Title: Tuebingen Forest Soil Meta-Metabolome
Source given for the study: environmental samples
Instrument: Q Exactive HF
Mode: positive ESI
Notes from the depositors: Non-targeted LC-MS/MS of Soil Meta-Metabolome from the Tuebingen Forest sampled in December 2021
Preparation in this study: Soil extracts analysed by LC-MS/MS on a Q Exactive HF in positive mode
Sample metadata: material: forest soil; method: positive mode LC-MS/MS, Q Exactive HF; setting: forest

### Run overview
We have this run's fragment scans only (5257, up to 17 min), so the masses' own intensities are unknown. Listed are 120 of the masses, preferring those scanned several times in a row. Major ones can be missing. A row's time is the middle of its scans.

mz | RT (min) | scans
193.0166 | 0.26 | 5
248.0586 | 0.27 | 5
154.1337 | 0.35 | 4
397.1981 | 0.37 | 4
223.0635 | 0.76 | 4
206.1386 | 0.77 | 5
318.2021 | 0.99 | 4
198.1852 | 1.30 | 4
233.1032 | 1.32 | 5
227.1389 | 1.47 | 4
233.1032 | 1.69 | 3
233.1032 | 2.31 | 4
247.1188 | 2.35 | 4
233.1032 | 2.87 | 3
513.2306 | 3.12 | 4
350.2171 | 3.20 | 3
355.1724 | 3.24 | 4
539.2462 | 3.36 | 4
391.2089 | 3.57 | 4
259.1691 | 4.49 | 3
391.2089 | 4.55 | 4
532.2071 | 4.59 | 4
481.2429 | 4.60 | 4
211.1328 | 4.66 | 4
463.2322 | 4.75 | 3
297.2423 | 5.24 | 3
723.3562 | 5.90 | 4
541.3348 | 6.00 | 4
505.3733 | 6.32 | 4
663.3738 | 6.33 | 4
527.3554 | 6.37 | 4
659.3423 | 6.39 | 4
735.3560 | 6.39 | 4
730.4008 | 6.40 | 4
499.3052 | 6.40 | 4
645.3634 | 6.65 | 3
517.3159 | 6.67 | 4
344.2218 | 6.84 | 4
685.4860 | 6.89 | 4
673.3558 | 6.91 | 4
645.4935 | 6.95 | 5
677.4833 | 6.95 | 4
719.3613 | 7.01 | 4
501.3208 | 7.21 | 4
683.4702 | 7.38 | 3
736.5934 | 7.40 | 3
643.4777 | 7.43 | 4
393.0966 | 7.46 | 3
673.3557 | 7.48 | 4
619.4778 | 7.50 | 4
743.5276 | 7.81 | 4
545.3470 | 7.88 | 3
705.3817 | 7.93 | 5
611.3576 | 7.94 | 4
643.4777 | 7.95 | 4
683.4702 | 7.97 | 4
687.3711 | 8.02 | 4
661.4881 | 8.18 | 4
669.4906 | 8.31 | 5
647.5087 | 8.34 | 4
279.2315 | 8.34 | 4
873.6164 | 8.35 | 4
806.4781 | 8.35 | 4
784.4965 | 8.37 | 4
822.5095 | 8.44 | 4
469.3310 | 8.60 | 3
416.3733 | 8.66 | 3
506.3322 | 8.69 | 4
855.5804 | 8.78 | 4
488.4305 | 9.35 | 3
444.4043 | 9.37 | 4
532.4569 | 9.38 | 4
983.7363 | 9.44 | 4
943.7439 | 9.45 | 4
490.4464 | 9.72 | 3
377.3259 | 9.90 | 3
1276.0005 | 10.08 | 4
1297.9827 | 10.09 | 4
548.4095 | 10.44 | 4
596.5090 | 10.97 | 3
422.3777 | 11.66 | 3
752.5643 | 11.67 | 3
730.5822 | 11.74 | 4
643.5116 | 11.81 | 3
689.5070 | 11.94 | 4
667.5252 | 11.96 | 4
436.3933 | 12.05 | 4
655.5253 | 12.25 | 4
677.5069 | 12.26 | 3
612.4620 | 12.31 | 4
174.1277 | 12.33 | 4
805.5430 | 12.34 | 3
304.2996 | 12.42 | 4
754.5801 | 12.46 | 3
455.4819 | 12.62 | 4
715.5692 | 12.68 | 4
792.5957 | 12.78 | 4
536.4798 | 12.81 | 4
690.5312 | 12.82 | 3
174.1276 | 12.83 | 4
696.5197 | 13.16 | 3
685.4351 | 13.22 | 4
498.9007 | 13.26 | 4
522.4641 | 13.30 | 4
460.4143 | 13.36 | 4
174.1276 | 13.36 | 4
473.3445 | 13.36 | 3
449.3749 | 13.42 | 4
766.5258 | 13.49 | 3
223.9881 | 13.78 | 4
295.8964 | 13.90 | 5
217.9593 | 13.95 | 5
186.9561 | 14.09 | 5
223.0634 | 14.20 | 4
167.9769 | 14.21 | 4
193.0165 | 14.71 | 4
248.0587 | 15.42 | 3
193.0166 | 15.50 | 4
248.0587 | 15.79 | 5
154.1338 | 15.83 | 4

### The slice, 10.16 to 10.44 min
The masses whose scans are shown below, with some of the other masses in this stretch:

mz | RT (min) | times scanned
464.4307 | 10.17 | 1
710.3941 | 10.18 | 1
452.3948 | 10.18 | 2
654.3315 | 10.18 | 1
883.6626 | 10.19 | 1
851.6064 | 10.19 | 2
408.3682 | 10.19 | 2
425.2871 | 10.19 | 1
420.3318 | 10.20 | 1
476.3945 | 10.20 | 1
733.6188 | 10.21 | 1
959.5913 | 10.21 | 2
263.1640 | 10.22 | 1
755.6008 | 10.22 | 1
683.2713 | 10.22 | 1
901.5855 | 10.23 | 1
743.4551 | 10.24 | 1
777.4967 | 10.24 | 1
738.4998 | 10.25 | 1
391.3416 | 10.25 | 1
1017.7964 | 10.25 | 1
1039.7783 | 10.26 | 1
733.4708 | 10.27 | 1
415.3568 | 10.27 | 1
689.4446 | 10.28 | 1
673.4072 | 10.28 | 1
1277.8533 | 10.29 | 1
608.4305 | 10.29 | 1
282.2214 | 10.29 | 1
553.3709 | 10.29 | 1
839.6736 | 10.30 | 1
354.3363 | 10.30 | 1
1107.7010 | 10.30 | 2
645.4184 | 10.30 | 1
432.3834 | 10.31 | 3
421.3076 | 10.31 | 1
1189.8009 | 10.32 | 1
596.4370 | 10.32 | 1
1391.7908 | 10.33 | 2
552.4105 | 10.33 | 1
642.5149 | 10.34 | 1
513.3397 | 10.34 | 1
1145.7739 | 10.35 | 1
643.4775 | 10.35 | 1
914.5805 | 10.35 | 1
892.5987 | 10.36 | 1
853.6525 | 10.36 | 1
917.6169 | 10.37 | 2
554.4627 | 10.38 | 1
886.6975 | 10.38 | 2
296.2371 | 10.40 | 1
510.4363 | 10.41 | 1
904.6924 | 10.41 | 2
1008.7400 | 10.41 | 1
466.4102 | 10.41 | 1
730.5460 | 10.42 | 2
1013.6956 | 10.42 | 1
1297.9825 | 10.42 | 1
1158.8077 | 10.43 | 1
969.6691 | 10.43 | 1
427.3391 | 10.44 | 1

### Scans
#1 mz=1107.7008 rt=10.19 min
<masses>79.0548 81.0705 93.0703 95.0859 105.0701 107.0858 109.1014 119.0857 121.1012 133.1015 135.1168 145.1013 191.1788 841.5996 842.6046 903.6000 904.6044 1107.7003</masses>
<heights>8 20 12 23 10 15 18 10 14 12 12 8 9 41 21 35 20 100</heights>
Small ions: 119.0857 C9H11+, 109.1014 C8H13+, 107.0858 C8H11+, 105.0701 C8H9+, 95.0859 C7H11+, 93.0703 C7H9+. No formula scored well. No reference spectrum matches.

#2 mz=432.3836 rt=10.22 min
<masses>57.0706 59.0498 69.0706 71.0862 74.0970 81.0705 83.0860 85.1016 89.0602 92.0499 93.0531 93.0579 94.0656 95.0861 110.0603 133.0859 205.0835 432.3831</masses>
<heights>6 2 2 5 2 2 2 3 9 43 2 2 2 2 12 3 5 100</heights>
Tentatively the lipid FA 22:0 ester of 3-pyridinemethanol (C28H49NO2, [M+H]+). Estimated probability 0.50.
Peak assignments: 432.3831: C28H50NO2+ precursor; 110.0603: C6H8NO+; 95.0861: C7H11+; 94.0656: C6H8N+; 92.0499: C6H6N+; 85.1016: C6H13+; 83.0860: C6H11+; 81.0705: C6H9+; 74.0970: C4H12N+; 71.0862: C5H11+; 69.0706: C5H9+; 59.0498: C3H7O+; 57.0706: C4H9+

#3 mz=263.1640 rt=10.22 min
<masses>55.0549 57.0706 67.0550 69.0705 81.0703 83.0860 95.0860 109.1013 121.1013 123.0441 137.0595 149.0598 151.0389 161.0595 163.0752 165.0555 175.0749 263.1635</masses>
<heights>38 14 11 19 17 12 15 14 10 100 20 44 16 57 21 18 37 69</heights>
Ion formula C16H23O3+; adduct and structure open. Estimated probability 1.00.
Peak assignments: 263.1635: C16H23O3+ precursor; 175.0749: C11H11O2+ (loss of C5H12O); 165.0555: C9H9O3+ (loss of C7H14); 163.0752: C10H11O2+ (loss of C6H12O); 161.0595: C10H9O2+ (loss of C6H14O); 151.0389: C8H7O3+ (loss of C8H16); 149.0598: C9H9O2+ (loss of C7H14O); 137.0595: C8H9O2+ (loss of C8H14O); 123.0441: C7H7O2+ (loss of C9H16O); 109.1013: C8H13+ (loss of C8H10O3); 95.0860: C7H11+ (loss of C9H12O3); 83.0860: C6H11+ (loss of C10H12O3); 81.0703: C6H9+ (loss of C10H14O3); 69.0705: C5H9+ (loss of C11H14O3); 67.0550: C5H7+ (loss of C11H16O3); 57.0706: C4H9+; 55.0549: C4H7+

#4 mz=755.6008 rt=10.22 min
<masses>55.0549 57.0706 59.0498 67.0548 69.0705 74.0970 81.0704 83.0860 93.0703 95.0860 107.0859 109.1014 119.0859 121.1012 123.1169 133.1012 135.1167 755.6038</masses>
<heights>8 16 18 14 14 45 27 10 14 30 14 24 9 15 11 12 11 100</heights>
Small ions: 119.0859 C9H11+, 109.1014 C8H13+, 107.0859 C8H11+, 95.0860 C7H11+, 93.0703 C7H9+, 83.0860 C6H11+, 81.0704 C6H9+. No formula scored well. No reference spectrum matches.

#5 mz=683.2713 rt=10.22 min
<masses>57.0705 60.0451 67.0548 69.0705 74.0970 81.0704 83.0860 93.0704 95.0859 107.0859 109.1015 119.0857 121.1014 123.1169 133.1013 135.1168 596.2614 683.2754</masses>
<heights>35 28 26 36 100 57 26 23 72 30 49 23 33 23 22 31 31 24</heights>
Small ions: 119.0857 C9H11+, 109.1015 C8H13+, 107.0859 C8H11+, 95.0859 C7H11+, 93.0704 C7H9+, 83.0860 C6H11+, 81.0704 C6H9+. No formula scored well. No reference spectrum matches.

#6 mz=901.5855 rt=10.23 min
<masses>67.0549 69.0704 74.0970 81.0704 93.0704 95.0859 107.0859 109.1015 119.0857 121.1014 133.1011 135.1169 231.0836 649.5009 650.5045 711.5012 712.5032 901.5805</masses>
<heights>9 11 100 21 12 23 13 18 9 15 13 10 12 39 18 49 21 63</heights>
Small ions: 119.0857 C9H11+, 109.1015 C8H13+, 107.0859 C8H11+, 95.0859 C7H11+, 93.0704 C7H9+, 81.0704 C6H9+, 69.0704 C5H9+. No formula scored well. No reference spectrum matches.

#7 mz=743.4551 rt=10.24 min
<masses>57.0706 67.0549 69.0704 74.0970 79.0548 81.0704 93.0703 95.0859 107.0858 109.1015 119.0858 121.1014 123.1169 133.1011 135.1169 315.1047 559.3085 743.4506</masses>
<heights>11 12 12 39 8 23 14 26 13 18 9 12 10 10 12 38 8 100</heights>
Small ions: 119.0858 C9H11+, 109.1015 C8H13+, 107.0858 C8H11+, 95.0859 C7H11+, 93.0703 C7H9+. No formula scored well. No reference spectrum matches.

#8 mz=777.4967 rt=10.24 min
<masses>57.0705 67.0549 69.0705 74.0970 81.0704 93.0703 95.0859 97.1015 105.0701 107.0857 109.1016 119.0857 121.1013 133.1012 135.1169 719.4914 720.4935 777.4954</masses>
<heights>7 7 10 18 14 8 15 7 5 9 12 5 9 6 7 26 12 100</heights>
Small ions: 119.0857 C9H11+, 109.1016 C8H13+, 107.0857 C8H11+, 105.0701 C8H9+, 97.1015 C7H13+, 95.0859 C7H11+, 93.0703 C7H9+, 81.0704 C6H9+, 74.0970 C4H12N+. No formula scored well. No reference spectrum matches.

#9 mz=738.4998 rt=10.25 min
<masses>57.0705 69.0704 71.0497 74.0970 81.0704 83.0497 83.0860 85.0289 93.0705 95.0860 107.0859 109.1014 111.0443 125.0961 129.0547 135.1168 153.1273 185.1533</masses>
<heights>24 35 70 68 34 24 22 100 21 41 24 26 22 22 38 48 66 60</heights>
Small ions: 153.1273 C10H17O+, 129.0547 C6H9O3+, 125.0961 C8H13O+, 111.0443 C6H7O2+, 109.1014 C8H13+, 107.0859 C8H11+, 95.0860 C7H11+, 85.0289 C4H5O2+, 83.0860 C6H11+, 83.0497 C5H7O+, 81.0704 C6H9+. No formula scored well. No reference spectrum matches.

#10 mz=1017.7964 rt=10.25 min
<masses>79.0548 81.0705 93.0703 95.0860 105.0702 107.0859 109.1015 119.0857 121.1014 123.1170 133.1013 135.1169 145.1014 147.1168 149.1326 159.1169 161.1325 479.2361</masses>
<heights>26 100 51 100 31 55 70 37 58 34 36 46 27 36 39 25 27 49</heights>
Small ions: 161.1325 C12H17+, 149.1326 C11H17+, 119.0857 C9H11+, 109.1015 C8H13+, 107.0859 C8H11+, 105.0702 C8H9+, 95.0860 C7H11+, 93.0703 C7H9+. No formula scored well. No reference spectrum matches.

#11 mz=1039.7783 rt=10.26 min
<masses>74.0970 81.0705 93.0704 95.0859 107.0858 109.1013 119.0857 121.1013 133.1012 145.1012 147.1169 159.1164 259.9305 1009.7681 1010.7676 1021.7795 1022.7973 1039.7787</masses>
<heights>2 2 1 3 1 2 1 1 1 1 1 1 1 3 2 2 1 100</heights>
Precursor loses CH2O to 1009.7681. Small ions: 119.0857 C9H11+, 109.1013 C8H13+, 107.0858 C8H11+, 95.0859 C7H11+, 93.0704 C7H9+. No formula scored well. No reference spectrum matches.

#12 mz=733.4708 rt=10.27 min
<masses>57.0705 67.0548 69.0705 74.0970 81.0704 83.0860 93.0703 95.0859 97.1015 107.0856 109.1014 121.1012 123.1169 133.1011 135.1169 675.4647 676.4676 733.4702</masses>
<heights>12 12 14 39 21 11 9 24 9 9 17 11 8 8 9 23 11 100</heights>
Small ions: 109.1014 C8H13+, 107.0856 C8H11+, 97.1015 C7H13+, 95.0859 C7H11+, 93.0703 C7H9+, 83.0860 C6H11+, 81.0704 C6H9+, 74.0970 C4H12N+. No formula scored well. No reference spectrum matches.

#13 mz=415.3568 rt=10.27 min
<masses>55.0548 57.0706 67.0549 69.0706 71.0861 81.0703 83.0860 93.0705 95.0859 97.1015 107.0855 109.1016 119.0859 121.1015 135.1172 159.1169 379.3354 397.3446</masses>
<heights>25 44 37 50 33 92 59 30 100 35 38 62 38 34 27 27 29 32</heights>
Ion formula C28H47O2+; adduct and structure open. Estimated probability 1.00.
Peak assignments: 379.3354: C28H43+ (loss of 2 H2O); 119.0859: C9H11+; 109.1016: C8H13+; 107.0855: C8H11+; 97.1015: C7H13+; 95.0859: C7H11+; 93.0705: C7H9+; 83.0860: C6H11+; 81.0703: C6H9+; 71.0861: C5H11+; 69.0706: C5H9+; 67.0549: C5H7+; 57.0706: C4H9+; 55.0548: C4H7+

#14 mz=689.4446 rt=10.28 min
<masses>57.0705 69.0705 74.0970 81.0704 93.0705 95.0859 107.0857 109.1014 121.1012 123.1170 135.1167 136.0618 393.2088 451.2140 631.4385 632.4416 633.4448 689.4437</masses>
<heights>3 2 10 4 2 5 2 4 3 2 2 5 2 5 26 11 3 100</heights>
Small ions: 136.0618 C5H6N5+, 109.1014 C8H13+, 107.0857 C8H11+, 95.0859 C7H11+, 81.0704 C6H9+. No formula scored well. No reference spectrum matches.

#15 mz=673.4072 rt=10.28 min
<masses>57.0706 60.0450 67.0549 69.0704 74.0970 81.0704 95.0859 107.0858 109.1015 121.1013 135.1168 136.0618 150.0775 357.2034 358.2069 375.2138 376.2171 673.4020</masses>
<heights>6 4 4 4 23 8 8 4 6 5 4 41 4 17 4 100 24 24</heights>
Best ion formula, uncertain: C40H58NaO7+. This ion alone may not settle the call. Estimated probability 0.71.
Peak assignments: 673.4020: C40H58NaO7+ precursor; 375.2138: C20H32NaO5+; 357.2034: C20H30NaO4+; 109.1015: C8H13+; 107.0858: C8H11+; 95.0859: C7H11+; 81.0704: C6H9+; 69.0704: C5H9+; 67.0549: C5H7+; 57.0706: C4H9+

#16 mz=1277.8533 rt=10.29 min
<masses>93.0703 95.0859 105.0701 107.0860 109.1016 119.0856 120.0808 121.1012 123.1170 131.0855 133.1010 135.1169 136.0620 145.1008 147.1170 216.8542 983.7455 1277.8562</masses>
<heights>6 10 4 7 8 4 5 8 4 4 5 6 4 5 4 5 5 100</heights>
Small ions: 136.0620 C5H6N5+, 120.0808 C8H10N+, 119.0856 C9H11+, 109.1016 C8H13+, 107.0860 C8H11+, 105.0701 C8H9+, 95.0859 C7H11+, 93.0703 C7H9+. No formula scored well. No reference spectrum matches.

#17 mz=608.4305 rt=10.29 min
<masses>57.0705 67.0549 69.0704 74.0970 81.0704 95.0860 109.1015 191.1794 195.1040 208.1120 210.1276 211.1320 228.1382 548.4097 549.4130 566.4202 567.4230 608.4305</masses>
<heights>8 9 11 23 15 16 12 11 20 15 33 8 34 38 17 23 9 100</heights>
Precursor loses C2H2O to 566.4202, C2H4O2 to 548.4097. Formula candidates: C38H58NO5+, score 0.62. If C38H58NO5+: fragments: 566.4202 C36H56NO4+, 548.4097 C36H54NO3+, 228.1382 C15H18NO+, 210.1276 C15H16N+, 208.1120 C15H14N+, 191.1794 C14H23+, 109.1015 C8H13+, 95.0860 C7H11+, 81.0704 C6H9+, 74.0970 C4H12N+, 69.0704 C5H9+, 67.0549 C5H7+, 57.0705 C4H9+. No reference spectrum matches.

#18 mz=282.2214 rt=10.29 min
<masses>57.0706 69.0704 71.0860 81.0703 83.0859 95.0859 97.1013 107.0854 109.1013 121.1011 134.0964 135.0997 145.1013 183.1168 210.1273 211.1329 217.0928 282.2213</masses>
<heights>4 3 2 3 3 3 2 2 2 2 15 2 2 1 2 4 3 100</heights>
Ion C20H28N+, likely [M+H]+ of C20H27N; structure open. Estimated probability 0.84.
Peak assignments: 282.2213: C20H28N+ precursor; 210.1273: C15H16N+ (loss of C5H12); 183.1168: C14H15+ (loss of C6H13N); 134.0964: C9H12N+ (loss of C11H16); 109.1013: C8H13+ (loss of C12H15N); 107.0854: C8H11+ (loss of C12H17N); 97.1013: C7H13+ (loss of C13H15N); 95.0859: C7H11+ (loss of C13H17N); 83.0859: C6H11+ (loss of C14H17N); 81.0703: C6H9+; 71.0860: C5H11+; 69.0704: C5H9+; 57.0706: C4H9+

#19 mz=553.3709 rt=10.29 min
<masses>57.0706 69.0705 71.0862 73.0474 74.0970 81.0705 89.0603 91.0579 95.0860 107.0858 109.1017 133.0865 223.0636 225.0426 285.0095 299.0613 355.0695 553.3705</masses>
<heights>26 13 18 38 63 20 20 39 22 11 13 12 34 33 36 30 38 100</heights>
Small ions: 109.1017 C8H13+, 107.0858 C8H11+, 95.0860 C7H11+. No formula scored well. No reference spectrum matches.

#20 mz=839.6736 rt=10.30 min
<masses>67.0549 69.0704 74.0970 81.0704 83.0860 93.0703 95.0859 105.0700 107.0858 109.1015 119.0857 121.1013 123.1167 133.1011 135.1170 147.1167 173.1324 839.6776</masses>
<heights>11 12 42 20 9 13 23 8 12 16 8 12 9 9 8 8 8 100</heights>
Small ions: 173.1324 C13H17+, 119.0857 C9H11+, 109.1015 C8H13+, 107.0858 C8H11+, 105.0700 C8H9+, 95.0859 C7H11+, 93.0703 C7H9+, 83.0860 C6H11+, 81.0704 C6H9+, 69.0704 C5H9+. No formula scored well. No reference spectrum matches.

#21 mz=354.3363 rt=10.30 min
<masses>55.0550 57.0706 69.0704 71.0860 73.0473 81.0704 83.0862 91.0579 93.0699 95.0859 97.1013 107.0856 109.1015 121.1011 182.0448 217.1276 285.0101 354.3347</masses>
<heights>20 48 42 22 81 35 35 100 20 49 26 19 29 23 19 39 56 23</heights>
Ion C22H44NO2+, likely [M+H]+ of C22H43NO2; structure open. This scan alone may not settle the call. Estimated probability 0.74.
Peak assignments: 354.3347: C22H44NO2+ precursor; 109.1015: C8H13+; 107.0856: C8H11+; 97.1013: C7H13+; 95.0859: C7H11+; 93.0699: C7H9+; 83.0862: C6H11+; 81.0704: C6H9+; 71.0860: C5H11+; 69.0704: C5H9+; 57.0706: C4H9+; 55.0550: C4H7+

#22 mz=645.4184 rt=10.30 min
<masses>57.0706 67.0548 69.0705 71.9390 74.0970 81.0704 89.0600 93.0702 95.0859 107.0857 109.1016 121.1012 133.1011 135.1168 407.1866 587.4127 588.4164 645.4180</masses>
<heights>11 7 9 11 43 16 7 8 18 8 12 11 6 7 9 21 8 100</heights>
Small ions: 109.1016 C8H13+, 107.0857 C8H11+, 95.0859 C7H11+, 93.0702 C7H9+, 89.0600 C4H9O2+, 81.0704 C6H9+. No formula scored well. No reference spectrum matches.

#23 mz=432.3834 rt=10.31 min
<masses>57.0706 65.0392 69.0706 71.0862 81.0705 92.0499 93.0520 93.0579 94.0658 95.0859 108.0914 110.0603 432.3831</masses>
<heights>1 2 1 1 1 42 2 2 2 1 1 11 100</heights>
Tentatively the lipid FA 22:0 ester of 3-pyridinemethanol (C28H49NO2, [M+H]+). Estimated probability 0.51.
Peak assignments: 432.3831: C28H50NO2+ precursor; 110.0603: C6H8NO+; 92.0499: C6H6N+; 65.0392: C5H5+

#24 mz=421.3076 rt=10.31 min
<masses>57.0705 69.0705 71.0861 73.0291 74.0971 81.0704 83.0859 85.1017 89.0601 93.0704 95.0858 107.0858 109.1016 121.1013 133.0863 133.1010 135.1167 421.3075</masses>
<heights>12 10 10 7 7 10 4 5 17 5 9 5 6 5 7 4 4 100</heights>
Best ion formula, uncertain: C27H42NaO2+. This ion alone may not settle the call. Estimated probability 0.77.
Peak assignments: 421.3075: C27H42NaO2+ precursor; 109.1016: C8H13+; 107.0858: C8H11+; 95.0858: C7H11+; 93.0704: C7H9+; 85.1017: C6H13+; 83.0859: C6H11+; 81.0704: C6H9+; 73.0291: C3H5O2+; 71.0861: C5H11+; 69.0705: C5H9+; 57.0705: C4H9+

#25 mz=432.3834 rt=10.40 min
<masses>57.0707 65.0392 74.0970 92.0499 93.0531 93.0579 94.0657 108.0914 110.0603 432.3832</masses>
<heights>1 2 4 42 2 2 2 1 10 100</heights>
Tentatively the lipid FA 22:0 ester of 3-pyridinemethanol (C28H49NO2, [M+H]+). Estimated probability 0.51.
Peak assignments: 432.3832: C28H50NO2+ precursor; 110.0603: C6H8NO+; 94.0657: C6H8N+; 92.0499: C6H6N+; 74.0970: C4H12N+; 65.0392: C5H5+

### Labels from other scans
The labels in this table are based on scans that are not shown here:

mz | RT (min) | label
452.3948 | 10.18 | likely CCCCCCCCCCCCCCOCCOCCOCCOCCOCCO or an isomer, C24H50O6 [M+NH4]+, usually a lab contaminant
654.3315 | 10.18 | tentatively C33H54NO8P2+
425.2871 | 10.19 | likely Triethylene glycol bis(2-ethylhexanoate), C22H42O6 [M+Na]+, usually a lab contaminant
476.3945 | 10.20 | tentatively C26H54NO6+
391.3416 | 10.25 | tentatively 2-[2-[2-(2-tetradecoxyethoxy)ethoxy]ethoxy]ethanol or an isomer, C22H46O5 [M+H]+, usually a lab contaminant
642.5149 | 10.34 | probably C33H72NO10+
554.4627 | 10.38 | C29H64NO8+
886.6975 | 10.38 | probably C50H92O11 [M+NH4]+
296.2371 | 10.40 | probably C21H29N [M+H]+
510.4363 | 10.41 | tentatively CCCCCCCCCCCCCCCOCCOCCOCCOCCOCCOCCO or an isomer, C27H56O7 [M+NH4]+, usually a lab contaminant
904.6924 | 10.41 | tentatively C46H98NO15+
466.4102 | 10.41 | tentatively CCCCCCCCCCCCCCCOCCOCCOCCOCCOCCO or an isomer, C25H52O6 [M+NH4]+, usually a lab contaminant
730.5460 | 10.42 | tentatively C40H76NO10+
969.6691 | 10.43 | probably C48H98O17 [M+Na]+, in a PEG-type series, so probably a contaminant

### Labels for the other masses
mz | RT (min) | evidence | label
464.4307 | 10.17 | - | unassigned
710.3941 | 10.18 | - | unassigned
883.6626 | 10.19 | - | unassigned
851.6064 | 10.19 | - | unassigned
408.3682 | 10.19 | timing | probably [M+NH4]+ of the molecule that gives 391.3416 (C22H46O5), usually a lab contaminant
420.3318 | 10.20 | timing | probably [M+NH4]+ of the molecule that gives 425.2871 (likely Triethylene glycol bis(2-ethylhexanoate)), usually a lab contaminant
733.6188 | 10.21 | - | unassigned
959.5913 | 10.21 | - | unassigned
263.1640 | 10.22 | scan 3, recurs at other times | C16H23O3+ (perhaps background, or a peak's tail)
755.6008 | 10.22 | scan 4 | unassigned
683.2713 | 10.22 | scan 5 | unassigned
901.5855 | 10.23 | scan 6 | unassigned
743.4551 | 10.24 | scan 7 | unassigned
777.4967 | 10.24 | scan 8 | unassigned
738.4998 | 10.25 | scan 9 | unassigned
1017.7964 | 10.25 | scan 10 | unassigned
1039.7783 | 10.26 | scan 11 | unassigned
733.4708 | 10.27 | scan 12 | unassigned
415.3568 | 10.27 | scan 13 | C28H47O2+
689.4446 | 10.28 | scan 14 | unassigned
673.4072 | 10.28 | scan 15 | tentatively C40H58NaO7+
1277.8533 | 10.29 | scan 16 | unassigned
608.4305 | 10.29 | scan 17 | unassigned
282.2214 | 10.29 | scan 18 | probably C20H27N [M+H]+
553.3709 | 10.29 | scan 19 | unassigned
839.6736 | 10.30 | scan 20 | unassigned
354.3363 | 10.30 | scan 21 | probably C22H43NO2 [M+H]+
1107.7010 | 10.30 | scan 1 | unassigned
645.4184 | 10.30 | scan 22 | unassigned
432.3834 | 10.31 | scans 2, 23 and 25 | tentatively FA 22:0 ester of 3-pyridinemethanol, C28H49NO2 [M+H]+
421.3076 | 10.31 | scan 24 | tentatively C27H42NaO2+
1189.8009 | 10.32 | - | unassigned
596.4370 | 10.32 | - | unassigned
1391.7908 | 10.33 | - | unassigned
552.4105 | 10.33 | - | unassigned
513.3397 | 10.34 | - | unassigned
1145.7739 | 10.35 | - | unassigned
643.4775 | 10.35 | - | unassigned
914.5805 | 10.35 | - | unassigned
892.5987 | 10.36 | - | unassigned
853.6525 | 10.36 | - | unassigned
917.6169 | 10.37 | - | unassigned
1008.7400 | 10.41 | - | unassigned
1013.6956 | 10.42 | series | likely a PEG-type polymer or detergent, one of a series with steps of C2H4O
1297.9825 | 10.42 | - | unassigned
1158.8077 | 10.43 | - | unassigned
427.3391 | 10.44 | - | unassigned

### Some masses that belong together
- At 10.19 min, 2 masses probably come from one molecule, likely Triethylene glycol bis(2-ethylhexanoate) (C22H42O6), usually a lab contaminant: 425.2871 [M+Na]+ and 420.3318 [M+NH4]+.
- At 10.25 min, 2 masses probably come from one molecule, tentatively 2-[2-[2-(2-tetradecoxyethoxy)ethoxy]ethoxy]ethanol or an isomer (C22H46O5), usually a lab contaminant: 391.3416 [M+H]+ and 408.3682 [M+NH4]+.